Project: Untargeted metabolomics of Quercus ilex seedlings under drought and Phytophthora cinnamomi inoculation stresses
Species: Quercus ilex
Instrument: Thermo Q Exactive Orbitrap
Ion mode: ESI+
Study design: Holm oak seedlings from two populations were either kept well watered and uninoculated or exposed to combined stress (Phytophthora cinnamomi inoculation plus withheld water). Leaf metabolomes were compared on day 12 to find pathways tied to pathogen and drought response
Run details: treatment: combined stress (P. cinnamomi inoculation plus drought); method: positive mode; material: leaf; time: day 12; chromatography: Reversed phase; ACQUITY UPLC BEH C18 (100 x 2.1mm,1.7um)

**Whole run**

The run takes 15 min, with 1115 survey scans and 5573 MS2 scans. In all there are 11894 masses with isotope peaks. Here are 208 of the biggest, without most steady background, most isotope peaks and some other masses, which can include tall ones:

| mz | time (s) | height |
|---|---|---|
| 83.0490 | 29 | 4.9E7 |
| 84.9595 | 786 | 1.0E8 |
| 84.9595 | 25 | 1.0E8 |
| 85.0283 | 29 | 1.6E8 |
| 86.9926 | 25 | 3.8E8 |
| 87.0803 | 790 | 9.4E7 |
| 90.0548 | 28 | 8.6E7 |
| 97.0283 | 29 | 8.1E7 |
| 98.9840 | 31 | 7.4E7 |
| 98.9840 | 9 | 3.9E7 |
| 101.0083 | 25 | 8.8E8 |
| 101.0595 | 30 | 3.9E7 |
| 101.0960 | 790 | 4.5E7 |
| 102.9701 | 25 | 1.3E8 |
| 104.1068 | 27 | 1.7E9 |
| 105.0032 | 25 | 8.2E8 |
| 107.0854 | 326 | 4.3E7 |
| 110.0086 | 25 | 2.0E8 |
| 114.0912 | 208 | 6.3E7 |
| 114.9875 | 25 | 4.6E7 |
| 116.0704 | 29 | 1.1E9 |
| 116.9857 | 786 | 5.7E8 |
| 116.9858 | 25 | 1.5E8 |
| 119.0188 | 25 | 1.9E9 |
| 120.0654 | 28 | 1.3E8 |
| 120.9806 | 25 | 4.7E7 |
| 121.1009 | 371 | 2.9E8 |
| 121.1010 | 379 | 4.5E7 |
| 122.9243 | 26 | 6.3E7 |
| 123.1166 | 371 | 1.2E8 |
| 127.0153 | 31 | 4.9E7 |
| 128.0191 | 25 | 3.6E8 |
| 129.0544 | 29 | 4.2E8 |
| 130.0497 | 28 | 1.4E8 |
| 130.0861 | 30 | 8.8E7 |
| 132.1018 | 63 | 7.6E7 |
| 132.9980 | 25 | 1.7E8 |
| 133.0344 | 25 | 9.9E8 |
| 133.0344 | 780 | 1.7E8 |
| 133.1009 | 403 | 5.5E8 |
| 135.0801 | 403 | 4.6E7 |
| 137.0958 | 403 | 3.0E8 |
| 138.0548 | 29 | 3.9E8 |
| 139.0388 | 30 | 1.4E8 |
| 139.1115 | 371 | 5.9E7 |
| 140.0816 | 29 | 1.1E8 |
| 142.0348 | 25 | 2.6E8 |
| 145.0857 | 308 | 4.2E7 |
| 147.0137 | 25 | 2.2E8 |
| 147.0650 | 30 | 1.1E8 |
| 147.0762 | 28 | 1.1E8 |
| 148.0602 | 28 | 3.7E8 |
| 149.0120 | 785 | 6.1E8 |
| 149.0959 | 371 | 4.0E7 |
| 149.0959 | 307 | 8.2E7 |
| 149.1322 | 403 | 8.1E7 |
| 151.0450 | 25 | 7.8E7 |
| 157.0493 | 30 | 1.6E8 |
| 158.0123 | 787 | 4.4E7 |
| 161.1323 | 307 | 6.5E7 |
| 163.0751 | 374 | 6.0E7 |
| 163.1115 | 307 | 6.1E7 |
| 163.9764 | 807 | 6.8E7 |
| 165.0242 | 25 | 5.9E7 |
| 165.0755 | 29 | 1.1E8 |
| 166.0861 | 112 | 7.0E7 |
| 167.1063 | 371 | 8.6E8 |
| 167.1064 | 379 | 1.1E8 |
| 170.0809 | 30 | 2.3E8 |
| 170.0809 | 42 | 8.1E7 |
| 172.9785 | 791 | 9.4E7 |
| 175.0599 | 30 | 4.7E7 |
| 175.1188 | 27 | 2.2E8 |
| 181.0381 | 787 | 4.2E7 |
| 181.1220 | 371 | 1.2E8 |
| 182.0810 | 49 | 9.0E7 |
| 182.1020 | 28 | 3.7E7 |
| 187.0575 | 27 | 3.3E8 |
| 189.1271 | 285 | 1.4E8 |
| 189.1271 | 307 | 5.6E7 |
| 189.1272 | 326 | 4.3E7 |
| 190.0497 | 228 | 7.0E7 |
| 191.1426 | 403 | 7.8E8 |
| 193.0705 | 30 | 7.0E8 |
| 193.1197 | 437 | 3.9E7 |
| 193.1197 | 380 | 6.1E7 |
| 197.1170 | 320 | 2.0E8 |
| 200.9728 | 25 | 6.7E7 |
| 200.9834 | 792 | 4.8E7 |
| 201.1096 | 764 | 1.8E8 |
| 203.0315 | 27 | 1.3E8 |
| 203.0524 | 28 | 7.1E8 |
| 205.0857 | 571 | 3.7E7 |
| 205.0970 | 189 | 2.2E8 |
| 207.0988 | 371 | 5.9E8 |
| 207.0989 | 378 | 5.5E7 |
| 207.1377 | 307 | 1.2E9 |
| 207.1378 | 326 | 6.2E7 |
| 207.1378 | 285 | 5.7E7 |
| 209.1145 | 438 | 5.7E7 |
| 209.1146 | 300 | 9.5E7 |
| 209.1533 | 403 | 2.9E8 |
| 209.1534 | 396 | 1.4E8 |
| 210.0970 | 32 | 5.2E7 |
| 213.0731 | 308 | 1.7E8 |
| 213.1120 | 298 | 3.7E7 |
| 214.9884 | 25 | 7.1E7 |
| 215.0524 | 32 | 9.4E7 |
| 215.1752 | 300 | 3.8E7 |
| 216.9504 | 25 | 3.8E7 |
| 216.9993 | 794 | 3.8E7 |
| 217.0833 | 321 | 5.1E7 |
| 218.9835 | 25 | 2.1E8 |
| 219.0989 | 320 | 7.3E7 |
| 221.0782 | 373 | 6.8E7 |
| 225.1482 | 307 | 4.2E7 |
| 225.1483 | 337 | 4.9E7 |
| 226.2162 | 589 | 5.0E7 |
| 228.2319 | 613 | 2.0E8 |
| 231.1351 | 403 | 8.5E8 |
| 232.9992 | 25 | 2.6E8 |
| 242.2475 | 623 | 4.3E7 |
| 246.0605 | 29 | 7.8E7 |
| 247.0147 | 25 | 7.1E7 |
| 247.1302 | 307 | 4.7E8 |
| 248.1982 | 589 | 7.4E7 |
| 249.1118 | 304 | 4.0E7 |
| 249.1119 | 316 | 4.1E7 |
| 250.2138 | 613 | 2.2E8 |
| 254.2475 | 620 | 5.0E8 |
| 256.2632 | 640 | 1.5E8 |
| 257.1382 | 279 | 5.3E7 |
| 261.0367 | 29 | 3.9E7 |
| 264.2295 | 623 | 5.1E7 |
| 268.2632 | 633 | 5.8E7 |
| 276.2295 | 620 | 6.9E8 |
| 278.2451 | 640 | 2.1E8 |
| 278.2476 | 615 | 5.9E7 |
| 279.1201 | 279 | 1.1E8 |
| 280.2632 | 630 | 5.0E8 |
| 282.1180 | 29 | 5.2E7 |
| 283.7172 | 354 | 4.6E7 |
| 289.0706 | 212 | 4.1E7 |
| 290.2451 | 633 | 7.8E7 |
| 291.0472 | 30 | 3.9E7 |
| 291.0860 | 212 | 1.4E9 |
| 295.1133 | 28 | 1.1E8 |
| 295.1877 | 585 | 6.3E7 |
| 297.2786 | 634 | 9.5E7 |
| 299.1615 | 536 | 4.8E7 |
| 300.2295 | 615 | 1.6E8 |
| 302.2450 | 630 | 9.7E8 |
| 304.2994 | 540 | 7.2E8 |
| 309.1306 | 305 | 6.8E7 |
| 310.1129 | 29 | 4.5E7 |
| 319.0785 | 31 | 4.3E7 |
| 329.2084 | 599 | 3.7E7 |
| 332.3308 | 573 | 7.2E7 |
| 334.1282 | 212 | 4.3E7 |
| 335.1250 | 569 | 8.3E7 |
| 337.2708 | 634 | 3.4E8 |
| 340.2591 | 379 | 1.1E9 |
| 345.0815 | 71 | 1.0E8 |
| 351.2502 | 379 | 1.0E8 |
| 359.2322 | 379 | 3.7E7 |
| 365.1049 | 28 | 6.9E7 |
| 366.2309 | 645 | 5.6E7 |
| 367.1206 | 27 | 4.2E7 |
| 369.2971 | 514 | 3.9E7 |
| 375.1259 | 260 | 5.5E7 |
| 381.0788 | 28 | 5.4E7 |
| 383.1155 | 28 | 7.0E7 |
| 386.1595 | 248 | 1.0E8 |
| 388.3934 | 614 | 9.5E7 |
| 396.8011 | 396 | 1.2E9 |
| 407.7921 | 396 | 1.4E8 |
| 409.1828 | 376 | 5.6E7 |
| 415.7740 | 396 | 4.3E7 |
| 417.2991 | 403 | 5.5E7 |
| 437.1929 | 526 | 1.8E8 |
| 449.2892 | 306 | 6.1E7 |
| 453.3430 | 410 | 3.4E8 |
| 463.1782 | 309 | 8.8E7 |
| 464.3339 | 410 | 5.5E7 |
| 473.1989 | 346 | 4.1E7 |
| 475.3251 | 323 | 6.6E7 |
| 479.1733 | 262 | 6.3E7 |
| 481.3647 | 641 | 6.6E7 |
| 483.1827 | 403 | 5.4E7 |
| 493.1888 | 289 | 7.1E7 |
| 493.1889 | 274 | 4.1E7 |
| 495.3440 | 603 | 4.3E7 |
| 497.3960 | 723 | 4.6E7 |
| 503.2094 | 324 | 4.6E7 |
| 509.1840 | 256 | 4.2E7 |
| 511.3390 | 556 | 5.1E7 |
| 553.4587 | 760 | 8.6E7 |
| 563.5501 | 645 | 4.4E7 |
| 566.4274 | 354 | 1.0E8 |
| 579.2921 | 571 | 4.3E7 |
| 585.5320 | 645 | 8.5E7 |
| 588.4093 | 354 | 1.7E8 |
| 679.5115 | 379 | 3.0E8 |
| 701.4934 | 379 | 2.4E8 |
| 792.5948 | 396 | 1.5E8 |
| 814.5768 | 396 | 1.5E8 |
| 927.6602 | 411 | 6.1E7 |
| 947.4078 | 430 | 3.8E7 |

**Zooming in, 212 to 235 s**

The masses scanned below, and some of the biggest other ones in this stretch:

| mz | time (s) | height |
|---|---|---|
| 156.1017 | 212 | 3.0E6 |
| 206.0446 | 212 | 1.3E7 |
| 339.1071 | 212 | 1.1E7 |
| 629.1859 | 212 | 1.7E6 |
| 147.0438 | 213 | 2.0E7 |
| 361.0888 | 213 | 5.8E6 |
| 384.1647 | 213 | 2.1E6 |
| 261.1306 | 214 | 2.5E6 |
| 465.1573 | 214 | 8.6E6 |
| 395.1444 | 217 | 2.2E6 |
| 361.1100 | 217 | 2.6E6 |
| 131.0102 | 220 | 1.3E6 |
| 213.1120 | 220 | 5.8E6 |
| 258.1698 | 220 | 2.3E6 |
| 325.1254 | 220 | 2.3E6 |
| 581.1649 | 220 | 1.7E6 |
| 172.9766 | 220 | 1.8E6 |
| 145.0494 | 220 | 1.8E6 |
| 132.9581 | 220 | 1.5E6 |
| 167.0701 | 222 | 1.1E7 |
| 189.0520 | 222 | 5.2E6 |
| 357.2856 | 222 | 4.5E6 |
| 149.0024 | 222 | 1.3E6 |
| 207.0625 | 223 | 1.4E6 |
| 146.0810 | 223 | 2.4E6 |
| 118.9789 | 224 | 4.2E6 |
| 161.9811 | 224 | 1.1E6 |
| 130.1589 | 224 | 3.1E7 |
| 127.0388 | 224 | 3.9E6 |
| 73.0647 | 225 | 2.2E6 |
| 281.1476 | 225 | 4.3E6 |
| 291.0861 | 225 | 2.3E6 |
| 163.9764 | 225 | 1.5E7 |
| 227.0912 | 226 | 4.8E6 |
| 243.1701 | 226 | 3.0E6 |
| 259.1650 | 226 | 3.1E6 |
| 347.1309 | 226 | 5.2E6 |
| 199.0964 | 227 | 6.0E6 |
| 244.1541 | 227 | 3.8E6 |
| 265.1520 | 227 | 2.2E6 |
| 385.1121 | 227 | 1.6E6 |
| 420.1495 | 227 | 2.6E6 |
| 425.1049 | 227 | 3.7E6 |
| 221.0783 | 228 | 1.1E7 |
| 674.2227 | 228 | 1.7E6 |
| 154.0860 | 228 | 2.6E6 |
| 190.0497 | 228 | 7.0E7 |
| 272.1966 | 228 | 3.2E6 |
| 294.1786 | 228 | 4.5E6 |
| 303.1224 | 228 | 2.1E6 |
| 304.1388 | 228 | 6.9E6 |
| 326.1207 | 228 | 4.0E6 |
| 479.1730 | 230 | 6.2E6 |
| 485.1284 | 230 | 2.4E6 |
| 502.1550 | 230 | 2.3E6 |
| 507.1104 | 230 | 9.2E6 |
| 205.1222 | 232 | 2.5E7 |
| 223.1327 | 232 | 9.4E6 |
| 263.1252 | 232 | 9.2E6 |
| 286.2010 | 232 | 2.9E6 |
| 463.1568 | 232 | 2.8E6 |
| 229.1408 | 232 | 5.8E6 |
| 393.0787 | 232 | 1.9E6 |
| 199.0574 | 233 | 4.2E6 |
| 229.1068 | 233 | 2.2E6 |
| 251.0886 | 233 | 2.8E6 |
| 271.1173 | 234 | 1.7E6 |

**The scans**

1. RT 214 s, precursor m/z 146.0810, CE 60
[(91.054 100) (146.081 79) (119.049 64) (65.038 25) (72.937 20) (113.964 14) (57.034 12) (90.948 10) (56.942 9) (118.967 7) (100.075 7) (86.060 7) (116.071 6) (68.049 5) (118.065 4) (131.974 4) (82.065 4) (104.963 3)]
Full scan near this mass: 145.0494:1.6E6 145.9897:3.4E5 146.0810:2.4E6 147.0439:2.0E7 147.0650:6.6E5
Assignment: Composition C6H12NO3+; not identified further. Another ion of the same compound would help confirm this. Some main peaks are unassigned, so the spectrum may be mixed.

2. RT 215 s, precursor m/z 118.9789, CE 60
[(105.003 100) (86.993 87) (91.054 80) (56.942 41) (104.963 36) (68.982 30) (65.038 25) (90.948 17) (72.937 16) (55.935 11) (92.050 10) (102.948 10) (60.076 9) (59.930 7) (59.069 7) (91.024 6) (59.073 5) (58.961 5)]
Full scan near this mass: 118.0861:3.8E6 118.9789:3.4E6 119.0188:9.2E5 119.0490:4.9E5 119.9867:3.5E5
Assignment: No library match. No formula scored well. Precursor loses C2H4 to 90.948, C2H6O to 72.937.

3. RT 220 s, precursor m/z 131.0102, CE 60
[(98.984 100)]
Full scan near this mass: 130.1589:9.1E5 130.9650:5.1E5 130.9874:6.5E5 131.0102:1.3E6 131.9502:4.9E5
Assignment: Reads as inorganic or metal-containing ion. Estimated probability 0.80. The spectrum may be mixed.

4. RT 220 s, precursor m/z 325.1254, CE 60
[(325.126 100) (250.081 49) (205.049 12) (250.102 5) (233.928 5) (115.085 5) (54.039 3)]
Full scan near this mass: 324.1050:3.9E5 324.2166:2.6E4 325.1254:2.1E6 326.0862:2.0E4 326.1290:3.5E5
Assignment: Ion C14H22NaO7+, likely [M+Na]+ of C14H22O7; structure open. A better scan would help confirm this. Estimated probability 0.89.
Peak formulas, by exact mass: 205.049 = C11H9O4+; 250.081 = C11H15NaO5+•; 325.126 = C14H22NaO7+ precursor

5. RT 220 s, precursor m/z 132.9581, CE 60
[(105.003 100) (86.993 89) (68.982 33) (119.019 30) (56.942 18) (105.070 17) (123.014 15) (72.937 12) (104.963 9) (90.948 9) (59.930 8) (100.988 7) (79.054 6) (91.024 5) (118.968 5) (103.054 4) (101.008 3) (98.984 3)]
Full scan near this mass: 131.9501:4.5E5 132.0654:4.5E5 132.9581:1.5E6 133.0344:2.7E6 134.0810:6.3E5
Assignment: Reads as inorganic or metal-containing ion. A better scan would help confirm this. Estimated probability 0.78. The spectrum may be mixed.

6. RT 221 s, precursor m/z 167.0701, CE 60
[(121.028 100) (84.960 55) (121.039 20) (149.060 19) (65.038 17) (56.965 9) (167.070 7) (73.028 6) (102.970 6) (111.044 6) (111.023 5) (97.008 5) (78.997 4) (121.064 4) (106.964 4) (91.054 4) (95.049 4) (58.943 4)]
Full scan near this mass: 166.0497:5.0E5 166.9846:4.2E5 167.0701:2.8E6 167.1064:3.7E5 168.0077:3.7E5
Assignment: [M+H]+ of C9H10O3; best candidate, uncertain: 3-hydroxy-1-(4-hydroxyphenyl)propan-1-one, O=C(CCO)c1ccc(O)cc1. Estimated probability 0.56.
Peak formulas, by exact mass: 65.038 = C5H5+; 73.028 = C3H5O2+ (loss of C6H6O); 111.044 = C6H7O2+ (loss of C3H4O); 121.028 = C7H5O2+ (loss of C2H6O); 121.064 = C8H9O+ (loss of CH2O2); 149.060 = C9H9O2+ (loss of H2O); 167.070 = C9H11O3+ precursor
Ranked candidates for C9H10O3 [M+H]+: 0.56 3-hydroxy-1-(4-hydroxyphenyl)propan-1-one, O=C(CCO)c1ccc(O)cc1; 0.44 other

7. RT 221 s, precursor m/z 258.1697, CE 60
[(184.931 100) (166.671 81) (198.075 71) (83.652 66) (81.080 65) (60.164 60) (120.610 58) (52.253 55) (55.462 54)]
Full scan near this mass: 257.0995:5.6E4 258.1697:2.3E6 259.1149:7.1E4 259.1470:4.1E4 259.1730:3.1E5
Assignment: Composition C13H24NO4+; not identified further. A better scan would help confirm this. Some main peaks are unassigned, so the spectrum may be mixed.

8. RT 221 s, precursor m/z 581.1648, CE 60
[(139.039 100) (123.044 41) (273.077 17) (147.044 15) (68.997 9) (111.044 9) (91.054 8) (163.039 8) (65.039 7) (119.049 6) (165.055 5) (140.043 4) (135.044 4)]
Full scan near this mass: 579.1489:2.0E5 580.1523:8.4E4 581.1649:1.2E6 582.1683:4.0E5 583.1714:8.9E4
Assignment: Composition C30H29O12+; not identified further. Estimated probability 0.99. Likely class: Flavonoids.
Peak formulas, by exact mass: 65.039 = C5H5+; 68.997 = C3HO2+; 91.054 = C7H7+; 111.044 = C6H7O2+; 119.049 = C8H7O+; 123.044 = C7H7O2+; 139.039 = C7H7O3+; 147.044 = C9H7O2+; 163.039 = C9H7O3+; 165.055 = C9H9O3+

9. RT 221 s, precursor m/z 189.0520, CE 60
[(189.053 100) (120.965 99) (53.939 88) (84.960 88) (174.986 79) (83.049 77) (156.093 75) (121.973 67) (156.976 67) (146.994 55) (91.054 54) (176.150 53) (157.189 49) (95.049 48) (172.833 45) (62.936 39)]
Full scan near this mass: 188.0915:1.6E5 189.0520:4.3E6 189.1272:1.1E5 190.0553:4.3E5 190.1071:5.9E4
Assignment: Comes out with scan 6, and the two masses fit one molecule, C9H10O3, as [M+H]+ there and [M+Na]+ here. That would make the ion C9H10NaO3+.

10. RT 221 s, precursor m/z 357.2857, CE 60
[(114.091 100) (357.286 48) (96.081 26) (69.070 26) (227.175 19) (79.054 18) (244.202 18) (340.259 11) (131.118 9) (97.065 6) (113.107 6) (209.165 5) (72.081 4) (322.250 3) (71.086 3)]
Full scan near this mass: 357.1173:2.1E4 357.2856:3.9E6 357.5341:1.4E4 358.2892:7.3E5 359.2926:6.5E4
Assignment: Ion C18H37N4O3+, likely [M+H]+ of C18H36N4O3; structure open. Estimated probability 0.95.
Peak formulas, by exact mass: 69.070 = C5H9+; 79.054 = C6H7+; 96.081 = C6H10N+; 97.065 = C6H9O+; 113.107 = C6H13N2+; 114.091 = C6H12NO+; 131.118 = C6H15N2O+; 209.165 = C12H21N2O+; 227.175 = C12H23N2O2+; 244.202 = C12H26N3O2+; 340.259 = C18H34N3O3+ (loss of NH3); 357.286 = C18H37N4O3+ precursor
Ranked candidates for C18H36N4O3 [M+H]+: 0.21 NCCCCCC(=O)NCCCCCC(=O)NCCCCCC(N)=O (in silico); 0.79 other

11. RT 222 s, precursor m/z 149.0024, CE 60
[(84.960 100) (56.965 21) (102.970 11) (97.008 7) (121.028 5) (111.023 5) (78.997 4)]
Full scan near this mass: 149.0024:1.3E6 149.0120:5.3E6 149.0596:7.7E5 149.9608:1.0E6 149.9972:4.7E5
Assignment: Likely calcium adduct ion: CaC5H5N2O+. Estimated probability 0.70. The spectrum may be mixed.

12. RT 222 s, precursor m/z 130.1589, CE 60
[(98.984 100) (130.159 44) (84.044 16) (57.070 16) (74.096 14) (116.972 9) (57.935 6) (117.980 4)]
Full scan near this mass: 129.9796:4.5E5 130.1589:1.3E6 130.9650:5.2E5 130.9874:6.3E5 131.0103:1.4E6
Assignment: Composition C8H20N+; not identified further. Some main peaks are unassigned, so the spectrum may be mixed.

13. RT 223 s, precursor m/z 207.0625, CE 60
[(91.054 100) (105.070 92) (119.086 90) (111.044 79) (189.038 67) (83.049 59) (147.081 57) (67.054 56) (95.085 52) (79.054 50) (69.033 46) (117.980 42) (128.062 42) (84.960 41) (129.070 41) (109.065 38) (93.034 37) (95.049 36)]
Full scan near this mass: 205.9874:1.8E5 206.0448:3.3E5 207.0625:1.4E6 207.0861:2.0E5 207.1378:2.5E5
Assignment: Best ion formula, uncertain: C9H12NaO4+. Estimated probability 0.70.
Peak formulas, by exact mass: 67.054 = C5H7+; 69.033 = C4H5O+; 79.054 = C6H7+; 83.049 = C5H7O+; 91.054 = C7H7+; 93.034 = C6H5O+; 95.049 = C6H7O+; 95.085 = C7H11+; 105.070 = C8H9+; 109.065 = C7H9O+ (loss of C2H3NaO3); 111.044 = C6H7O2+ (loss of C3H5NaO2)

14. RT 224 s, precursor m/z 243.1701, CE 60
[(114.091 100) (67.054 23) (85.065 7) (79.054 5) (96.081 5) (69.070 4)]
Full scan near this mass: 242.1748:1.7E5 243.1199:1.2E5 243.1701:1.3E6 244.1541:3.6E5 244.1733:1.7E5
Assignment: Ion C12H23N2O3+, likely [M+H]+ of C12H22N2O3; structure open. Estimated probability 0.87.
Peak formulas, by exact mass: 67.054 = C5H7+; 79.054 = C6H7+; 85.065 = C5H9O+; 96.081 = C6H10N+; 114.091 = C6H12NO+

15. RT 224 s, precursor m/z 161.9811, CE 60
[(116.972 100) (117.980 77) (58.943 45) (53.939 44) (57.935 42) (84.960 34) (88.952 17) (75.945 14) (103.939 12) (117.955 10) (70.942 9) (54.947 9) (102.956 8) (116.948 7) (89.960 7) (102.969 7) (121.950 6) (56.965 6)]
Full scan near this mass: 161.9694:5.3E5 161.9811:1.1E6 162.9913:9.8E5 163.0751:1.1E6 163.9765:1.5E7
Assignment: Reads as inorganic or metal-containing ion. Estimated probability 0.80.

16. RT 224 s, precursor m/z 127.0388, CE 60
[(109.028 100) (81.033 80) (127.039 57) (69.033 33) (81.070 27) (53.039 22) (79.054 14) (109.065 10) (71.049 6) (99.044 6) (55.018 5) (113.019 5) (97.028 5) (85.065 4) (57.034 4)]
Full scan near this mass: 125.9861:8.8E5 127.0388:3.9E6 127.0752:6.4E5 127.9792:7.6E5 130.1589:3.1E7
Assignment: Composition C6H7O3+; not identified further. Estimated probability 1.00.
Peak formulas, by exact mass: 53.039 = C4H5+ (loss of C2H2O3); 55.018 = C3H3O+ (loss of C3H4O2); 69.033 = C4H5O+ (loss of C2H2O2); 71.049 = C4H7O+ (loss of C2O2); 81.033 = C5H5O+ (loss of CH2O2); 97.028 = C5H5O2+ (loss of CH2O); 99.044 = C5H7O2+ (loss of CO); 109.028 = C6H5O2+ (loss of H2O); 127.039 = C6H7O3+ precursor

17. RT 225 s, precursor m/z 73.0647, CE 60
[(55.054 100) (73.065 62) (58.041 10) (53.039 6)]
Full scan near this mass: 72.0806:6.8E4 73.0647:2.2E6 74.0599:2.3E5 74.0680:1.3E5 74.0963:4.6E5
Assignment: Ion C4H9O+, likely [M+H]+ of C4H8O; structure open. Estimated probability 0.95.
Peak formulas, by exact mass: 55.054 = C4H7+ (loss of H2O); 73.065 = C4H9O+ precursor
Ranked candidates for C4H8O [M+H]+: 0.30 Butanone, CCC(C)=O; 0.11 2-methylpropanal, CC(C)C=O; 0.59 other

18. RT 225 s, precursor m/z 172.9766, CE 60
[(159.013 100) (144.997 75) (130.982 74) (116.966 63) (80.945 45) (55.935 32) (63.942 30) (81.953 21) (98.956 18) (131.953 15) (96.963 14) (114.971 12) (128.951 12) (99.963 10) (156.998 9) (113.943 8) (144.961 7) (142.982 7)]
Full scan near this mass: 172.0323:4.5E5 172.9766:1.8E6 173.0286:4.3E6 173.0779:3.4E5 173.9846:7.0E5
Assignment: Reads as inorganic or metal-containing ion. Estimated probability 0.80. The spectrum may be mixed.

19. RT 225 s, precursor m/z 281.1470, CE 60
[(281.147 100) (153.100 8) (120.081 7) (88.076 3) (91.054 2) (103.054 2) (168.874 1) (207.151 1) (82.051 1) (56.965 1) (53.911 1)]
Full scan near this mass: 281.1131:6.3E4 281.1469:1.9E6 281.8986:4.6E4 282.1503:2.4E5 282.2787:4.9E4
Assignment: Ion C12H22N2NaO4+, likely [M+Na]+ of C12H22N2O4; structure open. Another ion of the same compound would help confirm this. Estimated probability 0.81.
Peak formulas, by exact mass: 88.076 = C4H10NO+; 91.054 = C7H7+; 103.054 = C8H7+; 120.081 = C8H10N+; 153.100 = C6H14N2NaO+; 281.147 = C12H22N2NaO4+ precursor

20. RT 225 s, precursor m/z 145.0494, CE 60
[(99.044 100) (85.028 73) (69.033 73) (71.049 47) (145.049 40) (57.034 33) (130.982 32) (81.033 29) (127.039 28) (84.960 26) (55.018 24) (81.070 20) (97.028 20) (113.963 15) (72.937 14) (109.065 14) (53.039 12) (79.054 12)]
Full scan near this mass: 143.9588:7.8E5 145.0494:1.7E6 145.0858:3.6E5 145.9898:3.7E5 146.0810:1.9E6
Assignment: Level 3: related to the [M+H-H2O]+ ion of Monomethyl glutaric acid, COC(=O)CCCC(=O)O, with +O (+15.9949 Da). Ion formula C6H9O4+. The scaffold is a hypothesis.
Peak formulas, by exact mass: 53.039 = C4H5+ (loss of C2H4O4); 55.018 = C3H3O+ (loss of C3H6O3); 57.034 = C3H5O+ (loss of C3H4O3); 69.033 = C4H5O+ (loss of C2H4O3); 71.049 = C4H7O+ (loss of C2H2O3); 81.033 = C5H5O+ (loss of CH2O2 + H2O); 85.028 = C4H5O2+ (loss of C2H4O2); 97.028 = C5H5O2+ (loss of CH4O2); 99.044 = C5H7O2+ (loss of CH2O2); 127.039 = C6H7O3+ (loss of H2O); 145.049 = C6H9O4+ precursor

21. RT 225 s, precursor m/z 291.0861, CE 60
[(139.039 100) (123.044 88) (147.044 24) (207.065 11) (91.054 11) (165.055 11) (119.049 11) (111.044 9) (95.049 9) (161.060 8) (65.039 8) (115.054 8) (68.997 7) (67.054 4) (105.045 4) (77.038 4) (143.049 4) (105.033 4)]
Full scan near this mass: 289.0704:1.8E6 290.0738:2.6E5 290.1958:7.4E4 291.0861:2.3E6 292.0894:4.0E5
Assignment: Neutral formula C15H14O6 ([M+H]+); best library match epicatechin, SMILES Oc1cc(O)c2c(c1)OC(c1ccc(O)c(O)c1)C(O)C2. Could also be 3`,4,4`,5,7-Pentahydroxyflavan (Oc1cc(O)c2c(c1)OC(c1ccc(O)c(O)c1)CC2O).
Peak formulas, by exact mass: 65.039 = C5H5+; 67.054 = C5H7+; 68.997 = C3HO2+; 91.054 = C7H7+; 95.049 = C6H7O+; 105.033 = C7H5O+; 111.044 = C6H7O2+; 115.054 = C9H7+; 119.049 = C8H7O+; 123.044 = C7H7O2+; 139.039 = C7H7O3+; 143.049 = C10H7O+; 147.044 = C9H7O2+; 161.060 = C10H9O2+; 165.055 = C9H9O3+; 207.065 = C11H11O4+ (loss of C4H4O2)

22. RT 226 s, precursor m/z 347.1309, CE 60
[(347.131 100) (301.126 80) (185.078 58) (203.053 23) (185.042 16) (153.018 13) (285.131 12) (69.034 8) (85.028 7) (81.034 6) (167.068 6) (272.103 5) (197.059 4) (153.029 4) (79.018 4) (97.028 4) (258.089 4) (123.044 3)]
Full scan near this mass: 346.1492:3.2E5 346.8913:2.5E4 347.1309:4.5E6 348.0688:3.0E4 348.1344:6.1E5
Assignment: Ion C13H24NaO9+, likely [M+Na]+ of C13H24O9; structure open. Estimated probability 0.94.
Peak formulas, by exact mass: 69.034 = C4H5O+; 79.018 = C5H3O+; 81.034 = C5H5O+; 85.028 = C4H5O2+; 97.028 = C5H5O2+; 123.044 = C7H7O2+; 153.018 = C7H5O4+; 167.068 = C7H12NaO3+; 185.042 = C6H10NaO5+; 185.078 = C7H14NaO4+; 203.053 = C6H12NaO6+; 285.131 = C12H22NaO6+ (loss of CH2O3); 301.126 = C12H22NaO7+ (loss of CH2O2); 347.131 = C13H24NaO9+ precursor
Ranked candidates for C13H24O9 [M+Na]+: 0.11 O=C(O)C(O)CCCCCOC1OC(CO)C(O)C(O)C1O (in silico); 0.89 other

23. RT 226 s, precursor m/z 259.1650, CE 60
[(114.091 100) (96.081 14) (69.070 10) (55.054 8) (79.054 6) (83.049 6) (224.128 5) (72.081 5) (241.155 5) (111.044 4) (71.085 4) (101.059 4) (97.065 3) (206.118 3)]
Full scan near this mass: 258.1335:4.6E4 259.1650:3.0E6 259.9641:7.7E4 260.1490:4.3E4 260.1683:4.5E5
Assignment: Comes out with scan 19, and the two masses fit one molecule, C12H22N2O4, as [M+Na]+ there and [M+H]+ here. That would make the ion C12H23N2O4+.
Peak formulas, by exact mass: 55.054 = C4H7+; 69.070 = C5H9+; 72.081 = C4H10N+; 79.054 = C6H7+; 83.049 = C5H7O+; 96.081 = C6H10N+; 111.044 = C6H7O2+; 114.091 = C6H12NO+; 224.128 = C12H18NO3+ (loss of H2O + NH3); 241.155 = C12H21N2O3+ (loss of H2O)

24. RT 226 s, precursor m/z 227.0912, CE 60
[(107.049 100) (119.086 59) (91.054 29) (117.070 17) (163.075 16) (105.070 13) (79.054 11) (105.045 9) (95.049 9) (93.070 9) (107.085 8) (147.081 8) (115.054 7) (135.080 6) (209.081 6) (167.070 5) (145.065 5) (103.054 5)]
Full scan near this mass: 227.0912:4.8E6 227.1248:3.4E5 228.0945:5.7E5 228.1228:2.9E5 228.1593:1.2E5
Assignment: Ion C11H15O5+, likely [M+H]+ of C11H14O5; structure open. Estimated probability 0.96.
Peak formulas, by exact mass: 79.054 = C6H7+; 91.054 = C7H7+; 93.070 = C7H9+; 95.049 = C6H7O+; 103.054 = C8H7+; 105.070 = C8H9+; 107.049 = C7H7O+; 107.085 = C8H11+; 115.054 = C9H7+; 117.070 = C9H9+; 119.086 = C9H11+; 135.080 = C9H11O+ (loss of C2H4O4); 145.065 = C10H9O+; 147.081 = C10H11O+ (loss of CH4O4); 163.075 = C10H11O2+ (loss of CH2O2 + H2O); 167.070 = C9H11O3+ (loss of C2H4O2); 209.081 = C11H13O4+ (loss of H2O)
Ranked candidates for C11H14O5 [M+H]+: 0.19 Genipin, COC(=O)C1=COC(O)C2C(CO)=CCC12; 0.81 other

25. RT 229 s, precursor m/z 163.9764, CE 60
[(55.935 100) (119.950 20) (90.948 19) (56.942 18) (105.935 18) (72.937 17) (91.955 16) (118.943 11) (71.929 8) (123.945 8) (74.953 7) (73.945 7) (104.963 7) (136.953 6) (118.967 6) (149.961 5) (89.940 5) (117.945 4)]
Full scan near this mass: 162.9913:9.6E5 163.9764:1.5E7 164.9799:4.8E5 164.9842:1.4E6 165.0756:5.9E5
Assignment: Reads as inorganic or metal-containing ion. Estimated probability 0.80.

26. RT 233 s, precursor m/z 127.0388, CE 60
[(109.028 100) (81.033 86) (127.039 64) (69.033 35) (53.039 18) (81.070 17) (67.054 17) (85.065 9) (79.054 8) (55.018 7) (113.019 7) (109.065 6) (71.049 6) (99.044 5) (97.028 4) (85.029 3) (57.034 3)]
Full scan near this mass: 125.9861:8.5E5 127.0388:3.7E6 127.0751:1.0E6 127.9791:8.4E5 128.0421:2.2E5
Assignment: Composition C6H7O3+; not identified further. Estimated probability 1.00. Likely class: Organooxygen compounds.
Peak formulas, by exact mass: 53.039 = C4H5+ (loss of C2H2O3); 55.018 = C3H3O+ (loss of C3H4O2); 69.033 = C4H5O+ (loss of C2H2O2); 71.049 = C4H7O+ (loss of C2O2); 81.033 = C5H5O+ (loss of CH2O2); 97.028 = C5H5O2+ (loss of CH2O); 99.044 = C5H7O2+ (loss of CO); 109.028 = C6H5O2+ (loss of H2O); 127.039 = C6H7O3+ precursor

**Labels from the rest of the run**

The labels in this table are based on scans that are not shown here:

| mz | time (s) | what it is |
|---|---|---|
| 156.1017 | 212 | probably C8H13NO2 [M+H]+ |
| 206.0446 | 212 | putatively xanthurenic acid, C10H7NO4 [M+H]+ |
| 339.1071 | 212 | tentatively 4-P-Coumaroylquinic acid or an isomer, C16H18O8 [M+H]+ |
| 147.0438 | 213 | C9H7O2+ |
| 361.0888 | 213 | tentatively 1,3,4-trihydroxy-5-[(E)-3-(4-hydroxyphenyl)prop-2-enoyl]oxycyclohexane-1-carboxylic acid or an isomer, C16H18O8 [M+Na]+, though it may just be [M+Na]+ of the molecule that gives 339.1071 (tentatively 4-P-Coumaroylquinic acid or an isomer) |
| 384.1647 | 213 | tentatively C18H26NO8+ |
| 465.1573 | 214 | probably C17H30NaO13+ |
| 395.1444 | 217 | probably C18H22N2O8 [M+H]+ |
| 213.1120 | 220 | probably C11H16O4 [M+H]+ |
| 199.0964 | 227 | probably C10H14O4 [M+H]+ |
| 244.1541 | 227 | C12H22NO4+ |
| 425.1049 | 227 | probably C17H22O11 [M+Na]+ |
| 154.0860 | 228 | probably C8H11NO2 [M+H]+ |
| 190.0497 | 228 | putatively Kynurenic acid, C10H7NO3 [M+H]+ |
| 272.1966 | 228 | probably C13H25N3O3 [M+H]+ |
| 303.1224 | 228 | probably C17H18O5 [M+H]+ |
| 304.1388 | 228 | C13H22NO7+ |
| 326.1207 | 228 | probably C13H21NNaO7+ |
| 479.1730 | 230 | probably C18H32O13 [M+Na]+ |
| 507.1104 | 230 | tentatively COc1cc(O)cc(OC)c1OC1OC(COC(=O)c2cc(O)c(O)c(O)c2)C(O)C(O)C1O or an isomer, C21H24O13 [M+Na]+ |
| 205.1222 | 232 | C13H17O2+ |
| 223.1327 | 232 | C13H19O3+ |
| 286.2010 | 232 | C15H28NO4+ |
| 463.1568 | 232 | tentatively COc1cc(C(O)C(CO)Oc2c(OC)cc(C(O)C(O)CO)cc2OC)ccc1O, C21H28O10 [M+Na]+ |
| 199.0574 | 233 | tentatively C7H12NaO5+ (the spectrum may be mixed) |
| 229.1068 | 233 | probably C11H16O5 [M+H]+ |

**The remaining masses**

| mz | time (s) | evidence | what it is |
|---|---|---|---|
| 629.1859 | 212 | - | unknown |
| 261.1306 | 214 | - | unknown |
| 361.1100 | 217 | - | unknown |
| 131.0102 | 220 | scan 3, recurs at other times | probably an inorganic or metal-containing ion (perhaps background, or a peak's tail) |
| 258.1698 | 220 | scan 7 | probably C13H24NO4+ (the spectrum may be mixed) |
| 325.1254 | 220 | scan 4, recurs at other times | probably C14H22O7 [M+Na]+ (perhaps background, or a peak's tail) |
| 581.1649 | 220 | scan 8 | C30H29O12+ |
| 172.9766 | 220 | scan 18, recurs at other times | probably an inorganic or metal-containing ion (perhaps background, or a peak's tail) |
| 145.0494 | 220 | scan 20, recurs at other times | C6H9O4+ (perhaps background, or a peak's tail) |
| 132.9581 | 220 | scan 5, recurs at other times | probably an inorganic or metal-containing ion (perhaps background, or a peak's tail) |
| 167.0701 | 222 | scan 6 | tentatively 3-hydroxy-1-(4-hydroxyphenyl)propan-1-one, C9H10O3 [M+H]+ |
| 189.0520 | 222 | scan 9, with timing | probably [M+Na]+ of the molecule that gives 167.0701 (tentatively 3-hydroxy-1-(4-hydroxyphenyl)propan-1-one) |
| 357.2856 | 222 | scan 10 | probably C18H36N4O3 [M+H]+ |
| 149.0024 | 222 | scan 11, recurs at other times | probably a calcium adduct ion (perhaps background, or a peak's tail) |
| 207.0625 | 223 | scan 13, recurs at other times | tentatively C9H12NaO4+ (perhaps background, or a peak's tail) |
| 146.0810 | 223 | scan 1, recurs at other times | probably C6H12NO3+ (the spectrum may be mixed) (perhaps background, or a peak's tail) |
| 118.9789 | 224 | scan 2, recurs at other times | unknown (perhaps background, or a peak's tail) |
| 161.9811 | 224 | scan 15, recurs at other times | probably an inorganic or metal-containing ion (perhaps background, or a peak's tail) |
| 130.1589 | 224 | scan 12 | probably C8H20N+ (the spectrum may be mixed) |
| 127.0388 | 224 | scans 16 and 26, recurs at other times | C6H7O3+ (perhaps background, or a peak's tail) |
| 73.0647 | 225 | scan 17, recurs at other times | probably C4H8O [M+H]+ (perhaps background, or a peak's tail) |
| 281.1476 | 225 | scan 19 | probably C12H22N2O4 [M+Na]+ |
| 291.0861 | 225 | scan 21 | putatively epicatechin or an isomer, C15H14O6 [M+H]+ |
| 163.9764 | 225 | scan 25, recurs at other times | probably an inorganic or metal-containing ion (perhaps background, or a peak's tail) |
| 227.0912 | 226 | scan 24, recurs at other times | probably C11H14O5 [M+H]+ (perhaps background, or a peak's tail) |
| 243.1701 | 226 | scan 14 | probably C12H22N2O3 [M+H]+ |
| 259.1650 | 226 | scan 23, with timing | probably [M+H]+ of the molecule that gives 281.1476 (C12H22N2O4) |
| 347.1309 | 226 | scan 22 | probably C13H24O9 [M+Na]+ |
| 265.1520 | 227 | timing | probably [M+Na]+ of the molecule that gives 243.1701 (C12H22N2O3) |
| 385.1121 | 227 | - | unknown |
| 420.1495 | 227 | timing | probably [M+NH4]+ of the molecule that gives 425.1049 (C17H22O11) |
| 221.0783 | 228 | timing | probably [M+Na]+ of the molecule that gives 199.0964 (C10H14O4) |
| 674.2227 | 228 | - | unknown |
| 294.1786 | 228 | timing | probably [M+Na]+ of the molecule that gives 272.1966 (C13H25N3O3) |
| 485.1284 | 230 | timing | probably [M+H]+ of the molecule that gives 507.1104 (C21H24O13) |
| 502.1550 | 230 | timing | probably [M+NH4]+ of the molecule that gives 507.1104 (C21H24O13) |
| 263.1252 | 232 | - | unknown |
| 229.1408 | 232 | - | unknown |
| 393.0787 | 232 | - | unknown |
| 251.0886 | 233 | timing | probably [M+Na]+ of the molecule that gives 229.1068 (C11H16O5) |
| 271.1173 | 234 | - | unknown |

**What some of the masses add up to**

- At 222 s, 2 masses probably come from one molecule, tentatively 3-hydroxy-1-(4-hydroxyphenyl)propan-1-one (C9H10O3): 167.0701 [M+H]+ and 189.0520 [M+Na]+.
- At 225 s, 2 masses probably come from one molecule, C12H22N2O4: 281.1476 [M+Na]+ and 259.1650 [M+H]+.
- At 226 s, 2 masses probably come from one molecule, C12H22N2O3: 243.1701 [M+H]+ and 265.1520 [M+Na]+.
- At 227 s, 2 masses probably come from one molecule, C10H14O4: 199.0964 [M+H]+ and 221.0783 [M+Na]+.
- At 227 s, 2 masses probably come from one molecule, C17H22O11: 425.1049 [M+Na]+ and 420.1495 [M+NH4]+.
- At 228 s, 2 masses probably come from one molecule, C13H25N3O3: 272.1966 [M+H]+ and 294.1786 [M+Na]+.
- At 230 s, 3 masses probably come from one molecule, tentatively COc1cc(O)cc(OC)c1OC1OC(COC(=O)c2cc(O)c(O)c(O)c2)C(O)C(O)C1O or an isomer (C21H24O13): 507.1104 [M+Na]+, 485.1284 [M+H]+ and 502.1550 [M+NH4]+.
- At 233 s, 2 masses probably come from one molecule, C11H16O5: 229.1068 [M+H]+ and 251.0886 [M+Na]+.